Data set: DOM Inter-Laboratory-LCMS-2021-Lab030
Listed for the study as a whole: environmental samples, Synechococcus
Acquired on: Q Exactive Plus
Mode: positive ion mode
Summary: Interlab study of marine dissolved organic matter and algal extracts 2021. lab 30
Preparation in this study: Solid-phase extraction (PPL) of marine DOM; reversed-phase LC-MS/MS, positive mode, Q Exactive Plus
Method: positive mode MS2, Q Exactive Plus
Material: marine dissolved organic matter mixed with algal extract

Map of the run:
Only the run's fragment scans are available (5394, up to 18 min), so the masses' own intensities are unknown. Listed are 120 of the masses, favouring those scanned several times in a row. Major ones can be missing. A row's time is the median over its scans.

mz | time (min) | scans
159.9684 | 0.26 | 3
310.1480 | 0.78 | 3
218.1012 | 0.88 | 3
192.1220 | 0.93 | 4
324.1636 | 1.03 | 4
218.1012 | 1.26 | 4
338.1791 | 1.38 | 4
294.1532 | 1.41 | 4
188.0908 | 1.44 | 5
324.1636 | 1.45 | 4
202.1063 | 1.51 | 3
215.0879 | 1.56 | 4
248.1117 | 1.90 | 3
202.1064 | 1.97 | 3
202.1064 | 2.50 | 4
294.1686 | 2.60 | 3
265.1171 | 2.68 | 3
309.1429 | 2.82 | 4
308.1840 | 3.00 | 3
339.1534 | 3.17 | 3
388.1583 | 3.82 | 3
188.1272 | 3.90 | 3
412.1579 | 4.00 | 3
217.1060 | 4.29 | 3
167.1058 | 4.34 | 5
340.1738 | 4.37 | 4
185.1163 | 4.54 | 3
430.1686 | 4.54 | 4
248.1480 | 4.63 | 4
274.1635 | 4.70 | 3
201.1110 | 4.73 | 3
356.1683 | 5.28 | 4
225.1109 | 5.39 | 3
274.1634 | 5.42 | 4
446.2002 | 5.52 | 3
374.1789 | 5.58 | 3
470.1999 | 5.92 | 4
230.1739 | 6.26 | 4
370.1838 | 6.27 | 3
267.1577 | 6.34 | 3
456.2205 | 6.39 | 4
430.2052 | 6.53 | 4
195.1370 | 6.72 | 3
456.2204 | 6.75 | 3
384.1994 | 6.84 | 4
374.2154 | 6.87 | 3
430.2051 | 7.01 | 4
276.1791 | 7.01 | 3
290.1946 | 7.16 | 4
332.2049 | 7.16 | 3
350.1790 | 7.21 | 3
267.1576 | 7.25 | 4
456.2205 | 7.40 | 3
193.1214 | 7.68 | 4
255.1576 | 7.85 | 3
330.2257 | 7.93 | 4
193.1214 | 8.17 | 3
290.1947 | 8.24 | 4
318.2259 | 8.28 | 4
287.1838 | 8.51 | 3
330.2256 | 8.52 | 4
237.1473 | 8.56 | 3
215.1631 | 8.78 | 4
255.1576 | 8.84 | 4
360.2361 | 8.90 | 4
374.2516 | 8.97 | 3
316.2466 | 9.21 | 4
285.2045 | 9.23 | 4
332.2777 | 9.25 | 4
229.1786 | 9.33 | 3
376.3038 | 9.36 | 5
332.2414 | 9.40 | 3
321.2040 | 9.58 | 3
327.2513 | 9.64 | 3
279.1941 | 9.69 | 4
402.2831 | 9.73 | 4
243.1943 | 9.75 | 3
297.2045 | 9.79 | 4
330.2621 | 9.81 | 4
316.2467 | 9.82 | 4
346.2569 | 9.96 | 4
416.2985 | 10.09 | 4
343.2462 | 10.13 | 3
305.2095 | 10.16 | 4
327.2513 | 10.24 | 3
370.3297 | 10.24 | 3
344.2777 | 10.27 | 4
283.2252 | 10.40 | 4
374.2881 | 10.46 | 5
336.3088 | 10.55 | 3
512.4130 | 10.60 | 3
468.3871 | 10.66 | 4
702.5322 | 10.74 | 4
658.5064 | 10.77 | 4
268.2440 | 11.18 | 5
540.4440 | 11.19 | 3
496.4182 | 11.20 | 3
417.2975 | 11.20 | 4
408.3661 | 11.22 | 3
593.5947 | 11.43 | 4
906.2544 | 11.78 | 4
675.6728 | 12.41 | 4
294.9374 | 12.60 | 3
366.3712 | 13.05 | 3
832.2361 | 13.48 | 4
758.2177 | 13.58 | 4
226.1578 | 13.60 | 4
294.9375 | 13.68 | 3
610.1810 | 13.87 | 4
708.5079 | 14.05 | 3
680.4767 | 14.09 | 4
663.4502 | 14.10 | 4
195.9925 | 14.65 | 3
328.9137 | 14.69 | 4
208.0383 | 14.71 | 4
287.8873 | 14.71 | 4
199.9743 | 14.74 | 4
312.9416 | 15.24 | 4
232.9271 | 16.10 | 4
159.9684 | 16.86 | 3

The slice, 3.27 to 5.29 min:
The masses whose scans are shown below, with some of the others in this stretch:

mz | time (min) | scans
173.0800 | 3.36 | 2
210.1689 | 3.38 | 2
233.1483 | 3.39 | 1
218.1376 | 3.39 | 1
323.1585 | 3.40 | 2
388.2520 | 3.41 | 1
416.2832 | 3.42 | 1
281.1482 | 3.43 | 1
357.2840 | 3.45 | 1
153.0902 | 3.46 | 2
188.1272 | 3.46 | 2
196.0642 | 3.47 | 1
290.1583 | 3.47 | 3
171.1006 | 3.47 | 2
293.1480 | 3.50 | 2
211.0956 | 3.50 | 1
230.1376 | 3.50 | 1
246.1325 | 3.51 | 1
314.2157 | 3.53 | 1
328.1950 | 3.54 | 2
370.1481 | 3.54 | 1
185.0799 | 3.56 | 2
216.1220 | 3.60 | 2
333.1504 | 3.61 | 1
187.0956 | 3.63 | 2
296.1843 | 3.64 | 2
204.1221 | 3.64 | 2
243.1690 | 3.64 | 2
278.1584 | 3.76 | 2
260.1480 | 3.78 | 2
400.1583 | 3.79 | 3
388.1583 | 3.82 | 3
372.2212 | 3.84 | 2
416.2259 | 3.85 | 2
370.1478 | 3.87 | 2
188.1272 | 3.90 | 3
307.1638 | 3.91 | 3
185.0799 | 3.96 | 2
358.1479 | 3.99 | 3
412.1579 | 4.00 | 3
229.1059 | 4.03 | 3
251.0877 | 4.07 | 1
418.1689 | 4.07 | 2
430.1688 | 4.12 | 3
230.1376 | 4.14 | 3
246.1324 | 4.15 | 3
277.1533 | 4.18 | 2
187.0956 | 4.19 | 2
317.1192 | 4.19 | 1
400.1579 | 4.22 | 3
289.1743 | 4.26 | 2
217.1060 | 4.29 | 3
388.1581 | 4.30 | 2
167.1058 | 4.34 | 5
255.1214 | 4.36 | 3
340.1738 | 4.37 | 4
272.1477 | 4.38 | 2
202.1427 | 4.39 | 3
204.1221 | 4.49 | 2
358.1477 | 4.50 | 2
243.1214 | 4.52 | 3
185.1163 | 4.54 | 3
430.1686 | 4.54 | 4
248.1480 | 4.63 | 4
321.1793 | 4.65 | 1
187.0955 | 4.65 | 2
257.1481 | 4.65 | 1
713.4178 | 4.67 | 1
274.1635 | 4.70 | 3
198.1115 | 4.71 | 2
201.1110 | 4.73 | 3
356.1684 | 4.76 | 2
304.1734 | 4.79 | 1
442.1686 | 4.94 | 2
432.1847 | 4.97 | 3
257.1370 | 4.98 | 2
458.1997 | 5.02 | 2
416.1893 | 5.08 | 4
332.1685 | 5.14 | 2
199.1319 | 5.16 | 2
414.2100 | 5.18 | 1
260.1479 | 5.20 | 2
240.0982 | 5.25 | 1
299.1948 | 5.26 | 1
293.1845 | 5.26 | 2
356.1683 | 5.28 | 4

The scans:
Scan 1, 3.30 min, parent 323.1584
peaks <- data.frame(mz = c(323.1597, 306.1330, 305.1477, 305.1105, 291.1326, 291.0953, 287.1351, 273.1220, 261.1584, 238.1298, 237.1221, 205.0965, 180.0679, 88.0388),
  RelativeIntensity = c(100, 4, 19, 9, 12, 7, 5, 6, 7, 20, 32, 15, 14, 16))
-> Tentative composition C16H23N2O5+.
Peaks: 88.0388 = C3H6NO2+; 205.0965 = C11H13N2O2+; 237.1221 = C12H17N2O3+ (C4H6O2 lost); 238.1298 = C12H18N2O3+•; 261.1584 = C15H21N2O2+ (CH2O3 lost); 273.1220 = C15H17N2O3+; 291.1326 = C15H19N2O4+ (CH4O lost); 305.1477 = C16H21N2O4+ (H2O lost); 323.1597 = C16H23N2O5+ precursor

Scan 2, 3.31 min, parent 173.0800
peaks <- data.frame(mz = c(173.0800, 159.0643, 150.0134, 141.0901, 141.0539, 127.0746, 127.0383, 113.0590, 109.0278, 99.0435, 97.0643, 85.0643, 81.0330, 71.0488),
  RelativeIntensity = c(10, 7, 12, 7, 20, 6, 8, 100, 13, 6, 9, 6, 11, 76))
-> Composition C8H13O4+; not identified further.
Peaks: 71.0488 = C4H7O+; 81.0330 = C5H5O+ (C3H8O3 lost); 85.0643 = C5H9O+ (C3H4O3 lost); 97.0643 = C6H9O+ (C2H4O3 lost); 99.0435 = C5H7O2+ (C3H6O2 lost); 109.0278 = C6H5O2+; 113.0590 = C6H9O2+ (C2H4O2 lost); 127.0383 = C6H7O3+ (C2H6O lost); 127.0746 = C7H11O2+ (CH2O2 lost); 141.0539 = C7H9O3+ (CH4O lost); 159.0643 = C7H11O4+ (CH2 lost); 173.0800 = C8H13O4+ precursor

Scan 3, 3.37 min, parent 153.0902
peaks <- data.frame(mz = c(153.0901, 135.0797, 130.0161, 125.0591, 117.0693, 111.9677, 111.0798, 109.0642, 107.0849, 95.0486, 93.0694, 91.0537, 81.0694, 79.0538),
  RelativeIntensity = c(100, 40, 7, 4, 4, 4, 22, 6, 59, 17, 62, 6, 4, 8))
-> Composition C9H13O2+; not identified further. May be an in-source fragment.
Peaks: 79.0538 = C6H7+ (C3H6O2 lost); 81.0694 = C6H9+ (C3H4O2 lost); 91.0537 = C7H7+ (C2H6O2 lost); 93.0694 = C7H9+ (C2H4O2 lost); 95.0486 = C6H7O+ (C3H6O lost); 107.0849 = C8H11+ (CH2O2 lost); 109.0642 = C7H9O+ (C2H4O lost); 111.0798 = C7H11O+ (C2H2O lost); 117.0693 = C9H9+ (2 H2O lost); 125.0591 = C7H9O2+ (C2H4 lost); 135.0797 = C9H11O+ (H2O lost); 153.0901 = C9H13O2+ precursor

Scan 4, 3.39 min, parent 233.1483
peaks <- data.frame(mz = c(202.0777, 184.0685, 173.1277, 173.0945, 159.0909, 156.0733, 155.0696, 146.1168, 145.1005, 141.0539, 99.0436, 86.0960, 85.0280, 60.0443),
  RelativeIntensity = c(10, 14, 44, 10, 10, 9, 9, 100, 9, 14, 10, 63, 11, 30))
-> C10H21N2O4+; most likely C10H20N2O4 as [M+H]+. No structure assigned. Class: Carboxylic acids and derivatives.
Peaks: 60.0443 = C2H6NO+; 85.0280 = C4H5O2+; 86.0960 = C5H12N+; 99.0436 = C5H7O2+; 141.0539 = C7H9O3+; 146.1168 = C7H16NO2+ (C3H5NO2 lost); 155.0696 = C8H11O3+; 173.1277 = C8H17N2O2+ (C2H4O2 lost)

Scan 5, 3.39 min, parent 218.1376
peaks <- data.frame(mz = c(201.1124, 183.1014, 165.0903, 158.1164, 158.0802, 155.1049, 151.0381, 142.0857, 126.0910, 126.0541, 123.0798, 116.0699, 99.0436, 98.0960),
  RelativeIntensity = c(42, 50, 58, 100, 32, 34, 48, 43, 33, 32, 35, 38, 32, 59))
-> Composition C10H20NO4+; not identified further.
Peaks: 99.0436 = C5H7O2+; 123.0798 = C8H11O+; 155.1049 = C9H15O2+ (CH5NO2 lost); 158.0802 = C7H12NO3+ (C3H8O lost); 158.1164 = C8H16NO2+ (C2H4O2 lost); 165.0903 = C10H13O2+ (2 H2O + NH3 lost); 183.1014 = C10H15O3+ (H2O + NH3 lost)

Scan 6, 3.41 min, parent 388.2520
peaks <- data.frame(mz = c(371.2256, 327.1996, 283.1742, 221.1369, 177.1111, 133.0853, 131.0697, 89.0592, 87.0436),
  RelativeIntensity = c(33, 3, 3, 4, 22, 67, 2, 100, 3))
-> Best structure, with high confidence: Octaethylene glycol, OCCOCCOCCOCCOCCOCCOCCOCCO (C16H34O9, [M+NH4]+). Class: Organooxygen compounds.
Possible structures for C16H34O9 [M+NH4]+ (probability): Octaethylene glycol, OCCOCCOCCOCCOCCOCCOCCOCCO: 0.92; other: 0.08
Peaks: 89.0592 = C4H9O2+; 133.0853 = C6H13O3+; 177.1111 = C8H17O4+; 371.2256 = C16H35O9+ (NH3 lost)

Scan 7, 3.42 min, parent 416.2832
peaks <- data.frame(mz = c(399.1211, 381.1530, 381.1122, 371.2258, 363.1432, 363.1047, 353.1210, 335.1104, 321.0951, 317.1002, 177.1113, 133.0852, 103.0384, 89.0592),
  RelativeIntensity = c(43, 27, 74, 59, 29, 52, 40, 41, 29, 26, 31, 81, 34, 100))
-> Tentative composition C18H42NO9+. This spectrum alone may not be enough to confirm it. Much of the strong signal is not assigned to this ion.

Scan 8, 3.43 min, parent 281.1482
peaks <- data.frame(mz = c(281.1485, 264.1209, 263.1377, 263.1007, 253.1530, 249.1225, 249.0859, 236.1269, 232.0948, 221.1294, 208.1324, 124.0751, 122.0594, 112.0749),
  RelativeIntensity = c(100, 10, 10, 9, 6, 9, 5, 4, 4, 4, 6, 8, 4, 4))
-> Tentative composition C14H21N2O4+.
Peaks: 112.0749 = C6H10NO+; 122.0594 = C7H8NO+; 124.0751 = C7H10NO+; 208.1324 = C12H18NO2+ (C2H3NO2 lost); 232.0948 = C13H14NO3+; 236.1269 = C13H18NO3+ (CH3NO lost); 249.1225 = C13H17N2O3+ (CH4O lost); 253.1530 = C13H21N2O3+ (CO lost); 263.1377 = C14H19N2O3+ (H2O lost); 264.1209 = C14H18NO4+ (NH3 lost); 281.1485 = C14H21N2O4+ precursor

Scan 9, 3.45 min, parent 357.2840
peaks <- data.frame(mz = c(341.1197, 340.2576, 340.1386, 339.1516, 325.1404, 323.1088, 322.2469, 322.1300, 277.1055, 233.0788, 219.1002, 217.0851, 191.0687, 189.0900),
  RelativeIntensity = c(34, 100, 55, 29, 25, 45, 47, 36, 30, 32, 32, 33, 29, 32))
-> Composition C18H37N4O3+; not identified further. Another ion of the same compound would help confirm this.

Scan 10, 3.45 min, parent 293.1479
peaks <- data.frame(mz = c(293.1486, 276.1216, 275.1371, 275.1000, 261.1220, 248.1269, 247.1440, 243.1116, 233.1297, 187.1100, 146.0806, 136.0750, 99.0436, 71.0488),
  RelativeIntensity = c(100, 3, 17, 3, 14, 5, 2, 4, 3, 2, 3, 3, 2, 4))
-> Composition C15H21N2O4+; not identified further.
Peaks: 71.0488 = C4H7O+; 99.0436 = C5H7O2+; 136.0750 = C8H10NO+; 146.0806 = C6H12NO3+; 187.1100 = C13H15O+; 243.1116 = C14H15N2O2+; 248.1269 = C14H18NO3+ (CH3NO lost); 261.1220 = C14H17N2O3+ (CH4O lost); 275.1371 = C15H19N2O3+ (H2O lost); 276.1216 = C15H18NO4+ (NH3 lost); 293.1486 = C15H21N2O4+ precursor

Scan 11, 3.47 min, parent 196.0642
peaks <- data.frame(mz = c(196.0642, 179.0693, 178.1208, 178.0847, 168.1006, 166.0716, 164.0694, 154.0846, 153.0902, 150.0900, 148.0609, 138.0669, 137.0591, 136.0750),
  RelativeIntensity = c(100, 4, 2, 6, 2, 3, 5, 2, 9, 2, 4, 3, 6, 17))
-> C7H10N5S+; most likely C7H9N5S as [M+H]+. No structure assigned.

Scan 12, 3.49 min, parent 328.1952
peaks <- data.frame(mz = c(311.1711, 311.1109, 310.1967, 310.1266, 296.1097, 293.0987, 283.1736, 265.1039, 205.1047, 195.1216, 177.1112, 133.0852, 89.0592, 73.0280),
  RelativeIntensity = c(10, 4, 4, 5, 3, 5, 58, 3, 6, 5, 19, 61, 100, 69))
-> Likely O=COCCOCCOCCOCCOCCOCCO (C13H26O8, [M+NH4]+). Class: Carboxylic acids and derivatives.
Possible structures for C13H26O8 [M+NH4]+ (probability): O=COCCOCCOCCOCCOCCOCCO: 0.74; other: 0.26
Peaks: 73.0280 = C3H5O2+; 89.0592 = C4H9O2+; 133.0852 = C6H13O3+; 177.1112 = C8H17O4+; 195.1216 = C8H19O5+; 283.1736 = C12H27O7+ (CH3NO lost)

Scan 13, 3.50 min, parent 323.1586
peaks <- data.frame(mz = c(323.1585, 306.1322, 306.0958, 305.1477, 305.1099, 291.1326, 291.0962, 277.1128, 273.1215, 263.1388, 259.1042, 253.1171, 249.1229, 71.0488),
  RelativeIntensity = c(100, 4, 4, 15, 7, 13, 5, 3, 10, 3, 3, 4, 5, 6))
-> Tentative composition C16H23N2O5+.
Peaks: 71.0488 = C4H7O+; 249.1229 = C13H17N2O3+ (C3H6O2 lost); 253.1171 = C12H17N2O4+ (C4H6O lost); 273.1215 = C15H17N2O3+; 291.1326 = C15H19N2O4+ (CH4O lost); 305.1477 = C16H21N2O4+ (H2O lost); 306.1322 = C16H20NO5+ (NH3 lost); 323.1585 = C16H23N2O5+ precursor

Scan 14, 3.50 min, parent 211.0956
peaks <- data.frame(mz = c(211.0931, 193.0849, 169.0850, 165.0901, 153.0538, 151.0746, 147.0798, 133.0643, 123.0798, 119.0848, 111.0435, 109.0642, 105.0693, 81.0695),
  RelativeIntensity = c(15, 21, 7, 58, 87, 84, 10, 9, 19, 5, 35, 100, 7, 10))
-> Composition C11H15O4+; not identified further.
Peaks: 81.0695 = C6H9+; 105.0693 = C8H9+; 109.0642 = C7H9O+; 111.0435 = C6H7O2+; 119.0848 = C9H11+ (C2H4O4 lost); 123.0798 = C8H11O+ (C3H4O3 lost); 133.0643 = C9H9O+ (C2H6O3 lost); 147.0798 = C10H11O+ (CH2O2 + H2O lost); 151.0746 = C9H11O2+ (C2H4O2 lost); 153.0538 = C8H9O3+ (C3H6O lost); 165.0901 = C10H13O2+ (CH2O2 lost); 169.0850 = C9H13O3+ (C2H2O lost); 193.0849 = C11H13O3+ (H2O lost); 211.0931 = C11H15O4+ precursor

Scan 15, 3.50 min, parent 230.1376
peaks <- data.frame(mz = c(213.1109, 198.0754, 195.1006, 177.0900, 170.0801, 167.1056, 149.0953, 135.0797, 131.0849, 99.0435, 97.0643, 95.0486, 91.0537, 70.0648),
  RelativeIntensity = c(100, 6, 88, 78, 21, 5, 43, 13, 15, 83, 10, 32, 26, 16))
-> Composition C11H20NO4+; not identified further.
Peaks: 91.0537 = C7H7+; 95.0486 = C6H7O+; 97.0643 = C6H9O+; 99.0435 = C5H7O2+; 131.0849 = C10H11+; 135.0797 = C9H11O+; 149.0953 = C10H13O+; 167.1056 = C10H15O2+ (CH5NO2 lost); 170.0801 = C8H12NO3+ (C3H8O lost); 177.0900 = C11H13O2+ (2 H2O + NH3 lost); 195.1006 = C11H15O3+ (H2O + NH3 lost); 213.1109 = C11H17O4+ (NH3 lost)

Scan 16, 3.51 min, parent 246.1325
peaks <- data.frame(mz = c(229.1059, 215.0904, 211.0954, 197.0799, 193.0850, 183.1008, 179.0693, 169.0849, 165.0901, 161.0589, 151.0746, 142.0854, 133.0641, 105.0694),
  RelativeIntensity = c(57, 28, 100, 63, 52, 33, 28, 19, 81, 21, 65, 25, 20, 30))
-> Composition C11H20NO5+; not identified further.
Peaks: 105.0694 = C8H9+; 133.0641 = C9H9O+; 151.0746 = C9H11O2+; 161.0589 = C10H9O2+; 165.0901 = C10H13O2+; 169.0849 = C9H13O3+ (C2H7NO2 lost); 179.0693 = C10H11O3+; 183.1008 = C10H15O3+ (CH5NO2 lost); 193.0850 = C11H13O3+ (2 H2O + NH3 lost); 197.0799 = C10H13O4+; 211.0954 = C11H15O4+ (H2O + NH3 lost); 215.0904 = C10H15O5+ (CH5N lost); 229.1059 = C11H17O5+ (NH3 lost)

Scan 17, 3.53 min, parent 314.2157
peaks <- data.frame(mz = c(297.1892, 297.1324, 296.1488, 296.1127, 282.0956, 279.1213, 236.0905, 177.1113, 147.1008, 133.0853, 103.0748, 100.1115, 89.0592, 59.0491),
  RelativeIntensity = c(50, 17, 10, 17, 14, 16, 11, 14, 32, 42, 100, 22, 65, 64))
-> Composition C13H32NO7+; not identified further.
Peaks: 59.0491 = C3H7O+; 89.0592 = C4H9O2+; 103.0748 = C5H11O2+; 133.0853 = C6H13O3+; 147.1008 = C7H15O3+; 297.1892 = C13H29O7+ (NH3 lost)

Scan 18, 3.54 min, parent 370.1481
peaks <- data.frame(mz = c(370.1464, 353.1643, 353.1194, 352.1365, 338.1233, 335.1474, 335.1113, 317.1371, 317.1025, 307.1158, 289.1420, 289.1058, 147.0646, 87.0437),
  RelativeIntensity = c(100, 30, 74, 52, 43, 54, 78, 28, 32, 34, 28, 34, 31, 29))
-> Composition C17H24NO8+; not identified further.

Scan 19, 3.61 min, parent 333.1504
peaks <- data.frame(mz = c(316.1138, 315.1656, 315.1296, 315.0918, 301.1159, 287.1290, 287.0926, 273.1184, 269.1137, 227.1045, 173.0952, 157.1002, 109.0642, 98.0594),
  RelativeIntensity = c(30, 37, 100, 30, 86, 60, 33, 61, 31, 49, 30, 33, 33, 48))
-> Elutes with scan 12, and the two masses fit one molecule, C13H26O8, as [M+NH4]+ there and [M+Na]+ here. Without that clue: By mass alone: 157.1002 C12H13+, 109.0642 C7H9O+, 98.0594 C5H8NO+. No confident formula. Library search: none.

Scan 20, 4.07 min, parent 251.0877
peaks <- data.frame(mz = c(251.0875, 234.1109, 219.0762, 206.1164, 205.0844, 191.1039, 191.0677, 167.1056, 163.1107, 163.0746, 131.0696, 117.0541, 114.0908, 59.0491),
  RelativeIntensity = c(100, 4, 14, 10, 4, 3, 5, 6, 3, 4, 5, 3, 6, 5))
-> Neutral losses: C2H4O2 to 191.0677. By mass alone: 131.0696 C6H11O3+, 117.0541 C5H9O3+, 59.0491 C3H7O+. No confident formula. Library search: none.

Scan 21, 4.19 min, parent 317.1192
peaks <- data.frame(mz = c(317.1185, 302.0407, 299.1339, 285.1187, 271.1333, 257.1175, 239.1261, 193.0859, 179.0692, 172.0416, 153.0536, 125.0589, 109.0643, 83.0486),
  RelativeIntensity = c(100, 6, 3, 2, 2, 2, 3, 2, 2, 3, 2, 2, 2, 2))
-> By mass alone: 153.0536 C8H9O3+, 125.0589 C7H9O2+, 109.0643 C7H9O+, 83.0486 C5H7O+. No confident formula. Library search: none.

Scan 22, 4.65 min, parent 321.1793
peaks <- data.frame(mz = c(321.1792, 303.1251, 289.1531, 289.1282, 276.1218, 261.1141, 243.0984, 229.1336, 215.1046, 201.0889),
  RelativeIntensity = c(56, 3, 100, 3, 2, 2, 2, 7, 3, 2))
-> Tentative composition C17H25N2O4+. Another ion of the same compound would help confirm this.
Peaks: 289.1531 = C16H21N2O3+ (CH4O lost); 321.1792 = C17H25N2O4+ precursor

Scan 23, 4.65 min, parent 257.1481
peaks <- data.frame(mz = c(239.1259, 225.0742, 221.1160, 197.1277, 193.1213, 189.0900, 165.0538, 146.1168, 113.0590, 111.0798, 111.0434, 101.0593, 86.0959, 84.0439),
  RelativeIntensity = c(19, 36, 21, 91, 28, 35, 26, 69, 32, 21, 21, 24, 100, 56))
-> C12H21N2O4+; most likely C12H20N2O4 as [M+H]+. No structure assigned. Class: Carboxylic acids and derivatives.
Peaks: 84.0439 = C4H6NO+; 86.0959 = C5H12N+; 101.0593 = C5H9O2+; 111.0434 = C6H7O2+; 111.0798 = C7H11O+; 113.0590 = C6H9O2+; 146.1168 = C7H16NO2+; 165.0538 = C9H9O3+; 197.1277 = C10H17N2O2+ (C2H4O2 lost)

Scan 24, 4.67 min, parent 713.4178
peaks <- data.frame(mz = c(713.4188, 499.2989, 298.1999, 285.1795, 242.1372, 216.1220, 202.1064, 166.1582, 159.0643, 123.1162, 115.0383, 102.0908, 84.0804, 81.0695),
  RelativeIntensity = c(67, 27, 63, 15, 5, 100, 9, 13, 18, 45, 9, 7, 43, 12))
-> Tentative composition C36H61N2O12+.
Peaks: 81.0695 = C6H9+; 84.0804 = C5H10N+; 102.0908 = C5H12NO+; 115.0383 = C5H7O3+; 123.1162 = C9H15+; 159.0643 = C7H11O4+; 166.1582 = C11H20N+; 202.1064 = C9H16NO4+; 216.1220 = C10H18NO4+; 242.1372 = C12H20NO4+; 285.1795 = C14H25N2O4+; 298.1999 = C16H28NO4+; 499.2989 = C25H43N2O8+; 713.4188 = C36H61N2O12+ precursor

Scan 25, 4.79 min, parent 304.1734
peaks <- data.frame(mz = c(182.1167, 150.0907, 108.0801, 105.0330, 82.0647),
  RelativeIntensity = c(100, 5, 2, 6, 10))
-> Tentative composition C14H26NO6+. This scan alone may not settle the call.
Peaks: 105.0330 = C7H5O+; 150.0907 = C9H12NO+; 182.1167 = C10H16NO2+

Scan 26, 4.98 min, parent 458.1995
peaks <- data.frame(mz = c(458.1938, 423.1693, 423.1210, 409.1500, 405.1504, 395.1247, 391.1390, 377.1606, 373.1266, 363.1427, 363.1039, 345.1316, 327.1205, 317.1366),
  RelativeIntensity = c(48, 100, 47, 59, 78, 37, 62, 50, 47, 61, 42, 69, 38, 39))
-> C21H32NO10+; most likely C21H28O10 as [M+NH4]+. No structure assigned.

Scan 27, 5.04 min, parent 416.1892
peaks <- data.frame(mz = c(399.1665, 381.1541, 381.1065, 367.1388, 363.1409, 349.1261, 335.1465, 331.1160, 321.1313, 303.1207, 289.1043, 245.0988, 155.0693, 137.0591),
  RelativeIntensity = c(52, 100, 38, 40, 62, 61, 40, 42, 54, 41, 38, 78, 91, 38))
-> C19H30NO9+; most likely C19H26O9 as [M+NH4]+. No structure assigned.
Peaks: 137.0591 = C8H9O2+; 155.0693 = C8H11O3+; 303.1207 = C17H19O5+; 321.1313 = C17H21O6+; 331.1160 = C18H19O6+; 335.1465 = C18H23O6+; 349.1261 = C18H21O7+; 363.1409 = C19H23O7+ (2 H2O + NH3 lost)

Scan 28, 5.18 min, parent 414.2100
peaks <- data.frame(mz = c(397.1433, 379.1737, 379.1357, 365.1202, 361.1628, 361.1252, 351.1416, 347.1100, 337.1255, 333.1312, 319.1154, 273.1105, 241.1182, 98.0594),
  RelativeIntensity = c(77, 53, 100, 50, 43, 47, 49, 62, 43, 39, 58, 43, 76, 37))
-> Composition C20H32NO8+; not identified further.

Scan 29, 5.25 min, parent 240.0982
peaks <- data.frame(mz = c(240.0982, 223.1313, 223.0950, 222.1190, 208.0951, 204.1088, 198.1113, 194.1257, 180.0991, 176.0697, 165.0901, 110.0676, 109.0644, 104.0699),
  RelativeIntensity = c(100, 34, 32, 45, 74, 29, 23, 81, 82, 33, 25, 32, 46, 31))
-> Composition C10H19KNO3+; not identified further. Another ion of the same compound would help confirm this.

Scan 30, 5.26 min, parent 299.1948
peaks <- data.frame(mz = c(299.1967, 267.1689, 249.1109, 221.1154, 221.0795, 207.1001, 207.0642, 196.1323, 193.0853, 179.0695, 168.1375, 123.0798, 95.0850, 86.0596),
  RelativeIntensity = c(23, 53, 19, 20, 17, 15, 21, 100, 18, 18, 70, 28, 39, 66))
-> Tentative composition C15H27N2O4+. Another ion of the same compound would help confirm this.
Peaks: 86.0596 = C4H8NO+; 95.0850 = C7H11+; 123.0798 = C8H11O+; 168.1375 = C10H18NO+; 196.1323 = C11H18NO2+; 207.1001 = C12H15O3+; 221.1154 = C13H17O3+; 267.1689 = C14H23N2O3+ (CH4O lost); 299.1967 = C15H27N2O4+ precursor

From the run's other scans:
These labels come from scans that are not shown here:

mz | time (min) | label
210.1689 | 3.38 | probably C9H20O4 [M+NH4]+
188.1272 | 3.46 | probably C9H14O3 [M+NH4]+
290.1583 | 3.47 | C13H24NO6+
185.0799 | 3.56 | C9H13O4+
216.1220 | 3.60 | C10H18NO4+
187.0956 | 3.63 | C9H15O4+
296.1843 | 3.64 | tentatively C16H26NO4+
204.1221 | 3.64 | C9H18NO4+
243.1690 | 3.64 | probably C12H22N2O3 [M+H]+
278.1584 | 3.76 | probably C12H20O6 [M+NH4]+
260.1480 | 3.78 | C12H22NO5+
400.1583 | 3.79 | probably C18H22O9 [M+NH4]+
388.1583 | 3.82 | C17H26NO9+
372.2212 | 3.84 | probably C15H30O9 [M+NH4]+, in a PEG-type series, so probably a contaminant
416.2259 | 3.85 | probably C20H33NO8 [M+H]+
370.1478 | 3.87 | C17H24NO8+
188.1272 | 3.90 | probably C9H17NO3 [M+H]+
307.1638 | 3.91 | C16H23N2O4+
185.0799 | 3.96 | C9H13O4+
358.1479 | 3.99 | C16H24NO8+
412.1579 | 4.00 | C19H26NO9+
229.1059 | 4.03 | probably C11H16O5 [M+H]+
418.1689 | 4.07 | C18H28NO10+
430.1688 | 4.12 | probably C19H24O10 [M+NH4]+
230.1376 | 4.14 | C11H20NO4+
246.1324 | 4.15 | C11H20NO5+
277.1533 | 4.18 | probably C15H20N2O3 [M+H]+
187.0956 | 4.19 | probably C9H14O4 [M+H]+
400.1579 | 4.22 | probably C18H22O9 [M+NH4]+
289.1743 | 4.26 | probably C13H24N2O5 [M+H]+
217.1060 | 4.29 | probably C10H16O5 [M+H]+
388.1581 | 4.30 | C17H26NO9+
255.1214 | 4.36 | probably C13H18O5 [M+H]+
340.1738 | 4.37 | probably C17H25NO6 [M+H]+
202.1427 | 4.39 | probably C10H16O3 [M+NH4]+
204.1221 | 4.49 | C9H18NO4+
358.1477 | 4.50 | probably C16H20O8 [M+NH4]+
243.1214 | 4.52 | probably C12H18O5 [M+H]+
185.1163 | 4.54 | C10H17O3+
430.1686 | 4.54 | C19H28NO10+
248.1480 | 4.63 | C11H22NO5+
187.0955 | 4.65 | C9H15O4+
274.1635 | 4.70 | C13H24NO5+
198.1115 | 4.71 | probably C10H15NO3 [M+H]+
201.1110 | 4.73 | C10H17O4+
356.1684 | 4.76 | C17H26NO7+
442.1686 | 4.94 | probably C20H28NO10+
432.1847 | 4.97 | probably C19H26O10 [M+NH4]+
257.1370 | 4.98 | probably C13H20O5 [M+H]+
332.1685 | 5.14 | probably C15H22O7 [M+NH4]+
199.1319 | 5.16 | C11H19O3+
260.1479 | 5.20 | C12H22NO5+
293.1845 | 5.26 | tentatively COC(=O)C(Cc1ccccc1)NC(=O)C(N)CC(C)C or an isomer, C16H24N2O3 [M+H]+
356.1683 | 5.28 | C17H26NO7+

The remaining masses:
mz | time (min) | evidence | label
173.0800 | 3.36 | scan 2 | C8H13O4+
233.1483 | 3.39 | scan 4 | probably C10H20N2O4 [M+H]+
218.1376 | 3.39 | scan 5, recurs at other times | C10H20NO4+ (perhaps background, or a peak's tail)
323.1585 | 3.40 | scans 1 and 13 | tentatively C16H23N2O5+
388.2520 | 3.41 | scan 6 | Octaethylene glycol, C16H34O9 [M+NH4]+, usually a lab contaminant
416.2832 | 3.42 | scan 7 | tentatively C18H42NO9+ (the spectrum may be mixed)
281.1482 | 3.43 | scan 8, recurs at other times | tentatively C14H21N2O4+ (perhaps background, or a peak's tail)
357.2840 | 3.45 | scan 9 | probably C18H37N4O3+
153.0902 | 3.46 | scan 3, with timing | probably [M+H-H2O]+ of the molecule that gives 188.1272 (C9H14O3)
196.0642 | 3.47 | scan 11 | probably C7H9N5S [M+H]+
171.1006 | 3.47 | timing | probably [M+H]+ of the molecule that gives 188.1272 (C9H14O3)
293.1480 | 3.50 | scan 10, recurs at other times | C15H21N2O4+ (perhaps background, or a peak's tail)
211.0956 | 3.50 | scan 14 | C11H15O4+
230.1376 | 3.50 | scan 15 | C11H20NO4+
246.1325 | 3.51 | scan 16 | C11H20NO5+
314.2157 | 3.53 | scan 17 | C13H32NO7+
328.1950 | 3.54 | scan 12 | likely O=COCCOCCOCCOCCOCCOCCO, C13H26O8 [M+NH4]+, usually a lab contaminant
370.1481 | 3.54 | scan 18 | probably C17H24NO8+
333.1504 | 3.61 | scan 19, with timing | probably [M+Na]+ of the molecule that gives 328.1950 (likely O=COCCOCCOCCOCCOCCOCCO), usually a lab contaminant
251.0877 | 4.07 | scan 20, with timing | probably [M+Na]+ of the molecule that gives 229.1059 (C11H16O5)
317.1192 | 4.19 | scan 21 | not assigned
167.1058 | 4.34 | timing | probably [M+H-H2O]+ of the molecule that gives 202.1427 (C10H16O3)
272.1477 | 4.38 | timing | probably [M+NH4]+ of the molecule that gives 255.1214 (C13H18O5)
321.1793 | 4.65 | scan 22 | tentatively C17H25N2O4+
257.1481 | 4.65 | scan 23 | probably C12H20N2O4 [M+H]+
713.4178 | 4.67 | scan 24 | tentatively C36H61N2O12+
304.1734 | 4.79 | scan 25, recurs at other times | tentatively C14H26NO6+ (perhaps background, or a peak's tail)
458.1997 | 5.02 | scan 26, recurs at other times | probably C21H28O10 [M+NH4]+ (perhaps background, or a peak's tail)
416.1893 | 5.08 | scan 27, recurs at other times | probably C19H26O9 [M+NH4]+ (perhaps background, or a peak's tail)
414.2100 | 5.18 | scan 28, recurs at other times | probably C20H32NO8+ (perhaps background, or a peak's tail)
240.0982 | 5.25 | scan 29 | probably C10H19KNO3+
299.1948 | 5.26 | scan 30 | tentatively C15H27N2O4+

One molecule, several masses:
- At 3.46 min, 3 masses probably come from one molecule, C9H14O3: 188.1272 [M+NH4]+, 171.1006 [M+H]+ and 153.0902 [M+H-H2O]+.
- At 3.54 min, 2 masses probably come from one molecule, likely O=COCCOCCOCCOCCOCCOCCO (C13H26O8), usually a lab contaminant: 328.1950 [M+NH4]+ and 333.1504 [M+Na]+.
- At 4.03 min, 2 masses probably come from one molecule, C11H16O5: 229.1059 [M+H]+ and 251.0877 [M+Na]+.
- At 4.36 min, 2 masses probably come from one molecule, C13H18O5: 255.1214 [M+H]+ and 272.1477 [M+NH4]+.
- At 4.39 min, 2 masses probably come from one molecule, C10H16O3: 202.1427 [M+NH4]+ and 167.1058 [M+H-H2O]+.